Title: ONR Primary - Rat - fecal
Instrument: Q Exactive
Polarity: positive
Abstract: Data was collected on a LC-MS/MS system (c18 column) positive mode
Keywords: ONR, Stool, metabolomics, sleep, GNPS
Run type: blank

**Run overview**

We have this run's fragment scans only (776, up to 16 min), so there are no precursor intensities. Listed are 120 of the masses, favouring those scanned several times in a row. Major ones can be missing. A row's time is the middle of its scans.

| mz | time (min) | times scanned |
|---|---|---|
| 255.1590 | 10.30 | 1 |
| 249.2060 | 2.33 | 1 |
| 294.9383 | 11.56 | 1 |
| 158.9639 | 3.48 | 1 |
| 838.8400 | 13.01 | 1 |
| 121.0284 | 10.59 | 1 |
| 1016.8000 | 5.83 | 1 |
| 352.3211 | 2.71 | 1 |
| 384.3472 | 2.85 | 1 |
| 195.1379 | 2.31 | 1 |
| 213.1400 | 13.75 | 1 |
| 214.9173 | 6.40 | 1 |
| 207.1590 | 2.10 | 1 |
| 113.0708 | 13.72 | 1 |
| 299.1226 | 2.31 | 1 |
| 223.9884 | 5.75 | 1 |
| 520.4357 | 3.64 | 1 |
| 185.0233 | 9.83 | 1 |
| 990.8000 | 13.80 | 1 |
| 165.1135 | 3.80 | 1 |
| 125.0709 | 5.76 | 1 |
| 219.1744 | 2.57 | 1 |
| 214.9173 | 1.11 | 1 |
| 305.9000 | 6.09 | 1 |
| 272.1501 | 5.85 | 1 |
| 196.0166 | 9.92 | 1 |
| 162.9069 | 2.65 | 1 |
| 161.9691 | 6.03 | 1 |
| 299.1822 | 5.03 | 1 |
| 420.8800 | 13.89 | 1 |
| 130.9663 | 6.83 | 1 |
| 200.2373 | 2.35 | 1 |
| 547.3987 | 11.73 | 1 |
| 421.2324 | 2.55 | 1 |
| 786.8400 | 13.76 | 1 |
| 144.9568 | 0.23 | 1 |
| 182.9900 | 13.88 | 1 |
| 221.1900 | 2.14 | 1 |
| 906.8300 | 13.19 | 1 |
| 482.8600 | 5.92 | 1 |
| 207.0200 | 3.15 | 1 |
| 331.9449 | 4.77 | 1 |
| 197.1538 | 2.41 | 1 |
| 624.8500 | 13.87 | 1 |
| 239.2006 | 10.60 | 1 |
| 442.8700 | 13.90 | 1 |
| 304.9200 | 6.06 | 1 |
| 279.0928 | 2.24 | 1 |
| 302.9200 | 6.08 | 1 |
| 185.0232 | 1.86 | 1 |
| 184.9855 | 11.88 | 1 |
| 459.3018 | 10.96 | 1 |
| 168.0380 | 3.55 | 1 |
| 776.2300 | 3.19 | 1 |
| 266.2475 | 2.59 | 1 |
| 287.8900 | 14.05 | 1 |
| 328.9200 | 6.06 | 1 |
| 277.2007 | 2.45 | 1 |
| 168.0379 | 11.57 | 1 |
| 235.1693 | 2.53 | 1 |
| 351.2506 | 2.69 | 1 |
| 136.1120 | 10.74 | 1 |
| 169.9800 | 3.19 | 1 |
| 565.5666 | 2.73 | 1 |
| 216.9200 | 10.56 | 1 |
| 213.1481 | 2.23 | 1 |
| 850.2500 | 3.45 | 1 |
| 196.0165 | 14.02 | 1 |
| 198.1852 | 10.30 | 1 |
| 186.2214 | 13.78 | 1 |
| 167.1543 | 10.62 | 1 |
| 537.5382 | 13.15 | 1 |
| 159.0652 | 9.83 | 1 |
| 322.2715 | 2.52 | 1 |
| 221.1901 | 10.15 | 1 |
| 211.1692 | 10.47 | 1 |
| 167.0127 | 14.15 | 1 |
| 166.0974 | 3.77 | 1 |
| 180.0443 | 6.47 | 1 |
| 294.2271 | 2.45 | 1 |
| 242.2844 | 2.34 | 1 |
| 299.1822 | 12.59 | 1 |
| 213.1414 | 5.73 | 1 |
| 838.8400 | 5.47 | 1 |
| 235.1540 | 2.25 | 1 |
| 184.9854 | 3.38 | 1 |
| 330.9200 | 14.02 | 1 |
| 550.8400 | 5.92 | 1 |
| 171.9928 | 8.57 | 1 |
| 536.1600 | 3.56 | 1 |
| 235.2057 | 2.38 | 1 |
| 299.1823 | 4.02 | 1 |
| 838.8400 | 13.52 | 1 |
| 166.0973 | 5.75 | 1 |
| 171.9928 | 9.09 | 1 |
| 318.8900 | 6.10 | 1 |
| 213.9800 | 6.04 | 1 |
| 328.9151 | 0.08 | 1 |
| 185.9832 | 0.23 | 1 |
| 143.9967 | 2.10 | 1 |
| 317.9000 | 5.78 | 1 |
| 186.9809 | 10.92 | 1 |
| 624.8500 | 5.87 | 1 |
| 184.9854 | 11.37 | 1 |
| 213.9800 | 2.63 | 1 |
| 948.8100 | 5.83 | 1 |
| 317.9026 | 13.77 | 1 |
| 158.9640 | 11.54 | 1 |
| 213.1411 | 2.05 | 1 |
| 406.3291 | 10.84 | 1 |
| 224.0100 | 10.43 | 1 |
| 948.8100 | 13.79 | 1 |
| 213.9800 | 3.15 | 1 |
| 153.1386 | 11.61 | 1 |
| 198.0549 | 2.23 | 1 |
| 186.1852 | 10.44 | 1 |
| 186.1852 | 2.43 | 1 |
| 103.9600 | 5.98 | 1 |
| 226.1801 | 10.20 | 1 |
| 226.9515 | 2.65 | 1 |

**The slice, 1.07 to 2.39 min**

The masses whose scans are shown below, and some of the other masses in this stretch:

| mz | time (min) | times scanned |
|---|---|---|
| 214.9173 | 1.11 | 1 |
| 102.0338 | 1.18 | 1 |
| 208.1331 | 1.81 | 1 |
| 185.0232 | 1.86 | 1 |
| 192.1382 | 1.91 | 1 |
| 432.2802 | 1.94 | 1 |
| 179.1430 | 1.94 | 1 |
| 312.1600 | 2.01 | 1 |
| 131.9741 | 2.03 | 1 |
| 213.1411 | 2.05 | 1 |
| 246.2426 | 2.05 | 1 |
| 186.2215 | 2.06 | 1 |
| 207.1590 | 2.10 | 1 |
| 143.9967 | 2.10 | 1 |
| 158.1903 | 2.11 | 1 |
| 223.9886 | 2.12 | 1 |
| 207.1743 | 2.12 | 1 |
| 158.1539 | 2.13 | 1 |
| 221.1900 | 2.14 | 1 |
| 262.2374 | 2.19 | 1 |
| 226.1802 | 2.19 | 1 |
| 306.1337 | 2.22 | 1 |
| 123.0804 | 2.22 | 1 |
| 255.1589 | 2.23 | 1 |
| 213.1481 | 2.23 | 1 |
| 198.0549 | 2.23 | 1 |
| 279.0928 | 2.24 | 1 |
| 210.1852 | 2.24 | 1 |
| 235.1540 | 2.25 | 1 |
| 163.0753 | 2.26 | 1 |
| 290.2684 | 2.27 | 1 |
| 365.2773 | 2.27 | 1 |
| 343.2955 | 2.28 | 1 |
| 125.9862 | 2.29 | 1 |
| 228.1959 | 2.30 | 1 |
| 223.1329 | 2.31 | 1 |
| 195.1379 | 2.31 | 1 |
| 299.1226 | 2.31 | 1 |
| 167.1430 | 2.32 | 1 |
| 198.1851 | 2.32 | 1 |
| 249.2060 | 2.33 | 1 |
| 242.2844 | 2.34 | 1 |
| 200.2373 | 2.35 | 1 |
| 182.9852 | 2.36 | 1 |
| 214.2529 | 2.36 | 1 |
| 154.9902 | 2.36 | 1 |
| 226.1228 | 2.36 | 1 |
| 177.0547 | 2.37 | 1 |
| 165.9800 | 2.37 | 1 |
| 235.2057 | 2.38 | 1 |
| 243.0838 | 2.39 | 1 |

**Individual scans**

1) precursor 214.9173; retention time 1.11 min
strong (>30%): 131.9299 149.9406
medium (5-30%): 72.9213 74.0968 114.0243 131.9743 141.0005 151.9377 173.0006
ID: Reads as inorganic or metal-containing ion.

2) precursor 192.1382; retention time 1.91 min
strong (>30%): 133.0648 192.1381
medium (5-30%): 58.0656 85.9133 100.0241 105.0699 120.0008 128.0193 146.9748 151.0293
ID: Composition C12H18NO+; not identified further.
Peak assignments:
- 58.0656 C3H8N+ loss of C9H10O
- 105.0699 C8H9+ loss of C4H9NO
- 133.0648 C9H9O+ loss of C3H9N
- 192.1381 precursor

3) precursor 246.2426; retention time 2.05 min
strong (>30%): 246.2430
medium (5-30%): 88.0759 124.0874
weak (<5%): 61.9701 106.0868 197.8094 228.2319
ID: Composition C14H32NO2+; not identified further. Class: Fatty Acyls.
Peak assignments:
- 228.2319 C14H30NO+ loss of H2O
- 246.2430 precursor

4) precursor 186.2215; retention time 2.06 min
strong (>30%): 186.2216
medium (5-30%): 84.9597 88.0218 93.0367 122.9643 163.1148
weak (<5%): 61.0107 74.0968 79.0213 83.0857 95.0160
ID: Ion formula probably C12H28N+. This spectrum alone may not be enough to confirm it.

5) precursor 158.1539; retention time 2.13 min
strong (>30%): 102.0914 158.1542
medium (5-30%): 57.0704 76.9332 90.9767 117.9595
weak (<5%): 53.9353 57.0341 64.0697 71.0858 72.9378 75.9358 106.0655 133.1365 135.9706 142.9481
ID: C9H20NO+; most likely C9H19NO as [M+H]+. No structure assigned. This scan alone may not settle the call.
Peak assignments:
- 57.0341 C3H5O+ loss of C6H15N
- 57.0704 C4H9+ loss of C5H11NO
- 71.0858 C5H11+ loss of C4H9NO
- 102.0914 C5H12NO+ loss of C4H8
- 158.1542 precursor

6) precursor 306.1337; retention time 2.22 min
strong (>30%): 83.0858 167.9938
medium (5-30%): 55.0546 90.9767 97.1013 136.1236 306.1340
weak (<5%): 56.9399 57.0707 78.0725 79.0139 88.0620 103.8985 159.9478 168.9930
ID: Ion formula probably C17H24NS2+.
Peak assignments:
- 55.0546 C4H7+
- 57.0707 C4H9+
- 83.0858 C6H11+
- 97.1013 C7H13+
- 167.9938 C7H6NS2+ loss of C10H18
- 306.1340 precursor

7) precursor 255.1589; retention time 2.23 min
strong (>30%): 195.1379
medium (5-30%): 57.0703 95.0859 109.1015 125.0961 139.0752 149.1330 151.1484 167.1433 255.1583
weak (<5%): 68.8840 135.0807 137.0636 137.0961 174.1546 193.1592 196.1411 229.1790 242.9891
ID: C14H23O4+; most likely C14H22O4 as [M+H]+. No structure assigned.
Peak assignments:
- 57.0703 C4H9+ loss of C10H14O4
- 95.0859 C7H11+ loss of C7H12O4
- 109.1015 C8H13+ loss of C6H10O4
- 125.0961 C8H13O+ loss of C6H10O3
- 135.0807 C9H11O+ loss of C5H12O3
- 137.0961 C9H13O+ loss of C5H10O3
- 139.0752 C8H11O2+ loss of C6H12O2
- 149.1330 C11H17+ loss of C3H6O4
- 151.1484 C11H19+ loss of C3H4O4
- 167.1433 C11H19O+ loss of C3H4O3
- 195.1379 C12H19O2+ loss of C2H4O2
- 255.1583 precursor

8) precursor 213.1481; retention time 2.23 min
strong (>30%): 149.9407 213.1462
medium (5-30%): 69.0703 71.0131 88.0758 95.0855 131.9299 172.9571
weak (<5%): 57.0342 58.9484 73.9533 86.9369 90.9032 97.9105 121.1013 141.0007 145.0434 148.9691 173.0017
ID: Reads as inorganic or metal-containing ion.

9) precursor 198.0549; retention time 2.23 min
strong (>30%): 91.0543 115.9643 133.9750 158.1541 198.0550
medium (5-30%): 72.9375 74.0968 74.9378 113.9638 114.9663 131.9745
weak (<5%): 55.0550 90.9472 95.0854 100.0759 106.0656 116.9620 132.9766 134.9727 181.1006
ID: No formula scored well. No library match.

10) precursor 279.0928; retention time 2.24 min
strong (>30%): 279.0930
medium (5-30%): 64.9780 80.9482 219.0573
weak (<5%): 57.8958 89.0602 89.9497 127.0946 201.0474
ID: Ion formula probably C18H16OP+.

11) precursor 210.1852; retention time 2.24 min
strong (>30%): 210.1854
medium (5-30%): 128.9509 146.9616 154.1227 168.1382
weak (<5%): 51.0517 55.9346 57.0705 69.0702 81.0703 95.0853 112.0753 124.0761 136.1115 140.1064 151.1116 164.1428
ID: Reads as inorganic or metal-containing ion. This scan alone may not settle the call.

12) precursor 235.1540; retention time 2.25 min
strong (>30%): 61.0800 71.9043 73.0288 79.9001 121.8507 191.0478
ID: Ion formula probably C11H23O5+.

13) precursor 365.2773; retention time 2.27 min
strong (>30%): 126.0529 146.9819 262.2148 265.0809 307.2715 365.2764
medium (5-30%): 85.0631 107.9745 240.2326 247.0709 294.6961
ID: Ion formula probably C19H38N2NaO3+.

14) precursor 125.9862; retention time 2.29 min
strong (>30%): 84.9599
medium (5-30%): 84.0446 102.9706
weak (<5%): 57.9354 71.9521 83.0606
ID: Reads as calcium adduct ion (CaC3H4NO2+).

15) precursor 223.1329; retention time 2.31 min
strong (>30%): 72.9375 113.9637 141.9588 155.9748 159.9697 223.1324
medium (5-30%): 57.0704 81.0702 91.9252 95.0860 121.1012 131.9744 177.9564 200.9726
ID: Ion formula probably C13H19O3+. This spectrum alone may not be enough to confirm it. Much of the strong signal is not assigned to this ion.

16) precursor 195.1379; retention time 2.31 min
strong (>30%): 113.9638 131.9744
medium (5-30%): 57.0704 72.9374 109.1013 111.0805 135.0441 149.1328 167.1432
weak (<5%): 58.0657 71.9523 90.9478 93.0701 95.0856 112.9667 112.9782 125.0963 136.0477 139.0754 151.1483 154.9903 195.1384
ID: Ion formula probably C12H19O2+. Much of the strong signal is not assigned to this ion.

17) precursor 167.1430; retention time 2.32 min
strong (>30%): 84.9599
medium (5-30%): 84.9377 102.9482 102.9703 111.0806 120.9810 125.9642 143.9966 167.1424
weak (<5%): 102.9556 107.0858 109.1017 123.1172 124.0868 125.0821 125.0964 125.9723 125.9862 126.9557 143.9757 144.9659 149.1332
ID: Reads as inorganic or metal-containing ion.

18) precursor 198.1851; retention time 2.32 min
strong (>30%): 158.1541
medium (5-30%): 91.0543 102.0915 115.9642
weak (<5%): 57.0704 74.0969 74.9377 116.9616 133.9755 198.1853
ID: Ion formula probably C12H24NO+.
Peak assignments:
- 91.0543 C7H7+
- 102.0915 C5H12NO+ loss of C7H12
- 158.1541 C9H20NO+ loss of C3H4
- 198.1853 precursor

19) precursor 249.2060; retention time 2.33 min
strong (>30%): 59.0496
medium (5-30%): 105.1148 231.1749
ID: C13H29O4+; most likely C13H28O4 as [M+H]+. No structure assigned.
Peak assignments:
- 59.0496 C3H7O+ loss of C10H22O3
Candidates for C13H28O4 [M+H]+, with the chance of each:
- Tri(propylene glycol) butyl ether, CCCCOCC(C)OCC(C)OCC(C)O: 5%
- 1-[1-(1-butoxypropan-2-yloxy)propan-2-yloxy]propan-1-ol, CCCCOCC(C)OCC(C)OC(O)CC: 4%
- 3-(10-hydroxydecoxy)propane-1,2-diol, OCCCCCCCCCCOCC(O)CO (in silico): 3%
- other: 88%

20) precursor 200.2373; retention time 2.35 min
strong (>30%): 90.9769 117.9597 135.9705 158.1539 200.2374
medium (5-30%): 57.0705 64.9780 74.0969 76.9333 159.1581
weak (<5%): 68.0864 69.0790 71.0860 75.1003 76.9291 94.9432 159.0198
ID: Composition C13H30N+; not identified further. Much of the strong signal is not assigned to this ion.

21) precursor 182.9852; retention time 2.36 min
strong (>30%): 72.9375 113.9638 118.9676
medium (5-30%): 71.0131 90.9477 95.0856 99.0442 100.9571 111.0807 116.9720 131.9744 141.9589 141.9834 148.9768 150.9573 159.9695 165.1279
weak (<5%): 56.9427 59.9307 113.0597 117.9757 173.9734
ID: Reads as inorganic or metal-containing ion.

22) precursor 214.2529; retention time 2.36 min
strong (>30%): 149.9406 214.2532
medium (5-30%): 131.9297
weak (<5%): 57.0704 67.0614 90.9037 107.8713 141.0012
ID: Ion formula probably C14H32N+.

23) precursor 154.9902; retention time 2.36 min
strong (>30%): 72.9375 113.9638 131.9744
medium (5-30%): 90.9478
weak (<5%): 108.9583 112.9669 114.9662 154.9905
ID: Reads as inorganic or metal-containing ion.

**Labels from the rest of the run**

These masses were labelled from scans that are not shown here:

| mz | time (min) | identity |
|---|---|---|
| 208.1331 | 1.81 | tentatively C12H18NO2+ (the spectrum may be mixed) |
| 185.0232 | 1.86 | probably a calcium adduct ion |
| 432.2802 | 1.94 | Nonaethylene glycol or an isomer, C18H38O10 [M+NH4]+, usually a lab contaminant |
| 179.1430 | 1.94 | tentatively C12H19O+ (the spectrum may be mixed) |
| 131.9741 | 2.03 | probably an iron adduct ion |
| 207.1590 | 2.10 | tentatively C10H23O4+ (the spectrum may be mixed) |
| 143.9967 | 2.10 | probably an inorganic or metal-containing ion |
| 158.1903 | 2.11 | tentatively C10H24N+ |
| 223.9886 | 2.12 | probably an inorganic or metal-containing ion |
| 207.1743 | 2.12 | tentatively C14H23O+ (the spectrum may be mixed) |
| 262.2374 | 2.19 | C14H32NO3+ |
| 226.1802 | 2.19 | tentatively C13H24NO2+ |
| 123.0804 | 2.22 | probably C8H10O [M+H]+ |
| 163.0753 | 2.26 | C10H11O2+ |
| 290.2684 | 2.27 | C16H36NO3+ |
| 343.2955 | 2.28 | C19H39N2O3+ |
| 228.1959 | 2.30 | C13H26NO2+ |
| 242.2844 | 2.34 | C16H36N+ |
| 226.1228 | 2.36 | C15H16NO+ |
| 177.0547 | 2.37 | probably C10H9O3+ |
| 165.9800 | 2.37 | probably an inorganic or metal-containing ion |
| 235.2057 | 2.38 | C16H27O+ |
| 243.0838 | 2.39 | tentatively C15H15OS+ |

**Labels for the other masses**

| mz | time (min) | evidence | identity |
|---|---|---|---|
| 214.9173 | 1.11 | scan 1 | probably an inorganic or metal-containing ion |
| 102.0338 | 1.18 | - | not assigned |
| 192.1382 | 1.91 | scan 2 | C12H18NO+ |
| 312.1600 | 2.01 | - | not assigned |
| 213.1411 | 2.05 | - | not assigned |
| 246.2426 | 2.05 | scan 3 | C14H32NO2+ |
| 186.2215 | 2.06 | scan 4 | tentatively C12H28N+ |
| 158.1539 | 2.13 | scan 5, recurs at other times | probably C9H19NO [M+H]+ (perhaps background, or a peak's tail) |
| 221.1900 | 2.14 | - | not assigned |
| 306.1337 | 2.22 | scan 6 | tentatively C17H24NS2+ |
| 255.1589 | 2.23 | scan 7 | probably C14H22O4 [M+H]+ |
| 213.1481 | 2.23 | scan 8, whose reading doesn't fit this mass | not assigned |
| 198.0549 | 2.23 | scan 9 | not assigned |
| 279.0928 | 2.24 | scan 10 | tentatively C18H16OP+ |
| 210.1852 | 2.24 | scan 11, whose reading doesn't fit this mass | not assigned |
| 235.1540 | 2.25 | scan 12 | tentatively C11H23O5+ |
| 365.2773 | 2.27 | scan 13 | tentatively C19H38N2NaO3+ |
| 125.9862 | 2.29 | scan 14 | probably a calcium adduct ion |
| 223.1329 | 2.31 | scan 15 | tentatively C13H19O3+ (the spectrum may be mixed) |
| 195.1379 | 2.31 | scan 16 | tentatively C12H19O2+ (the spectrum may be mixed) |
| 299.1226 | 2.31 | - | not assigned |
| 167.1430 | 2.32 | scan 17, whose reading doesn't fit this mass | not assigned |
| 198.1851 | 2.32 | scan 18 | tentatively C12H24NO+ |
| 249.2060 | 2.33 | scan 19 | probably C13H28O4 [M+H]+ |
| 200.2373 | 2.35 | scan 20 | probably C13H30N+ (the spectrum may be mixed) |
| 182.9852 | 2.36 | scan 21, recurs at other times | probably an inorganic or metal-containing ion (perhaps background, or a peak's tail) |
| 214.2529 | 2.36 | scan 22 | tentatively C14H32N+ |
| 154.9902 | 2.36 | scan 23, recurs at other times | probably an inorganic or metal-containing ion (perhaps background, or a peak's tail) |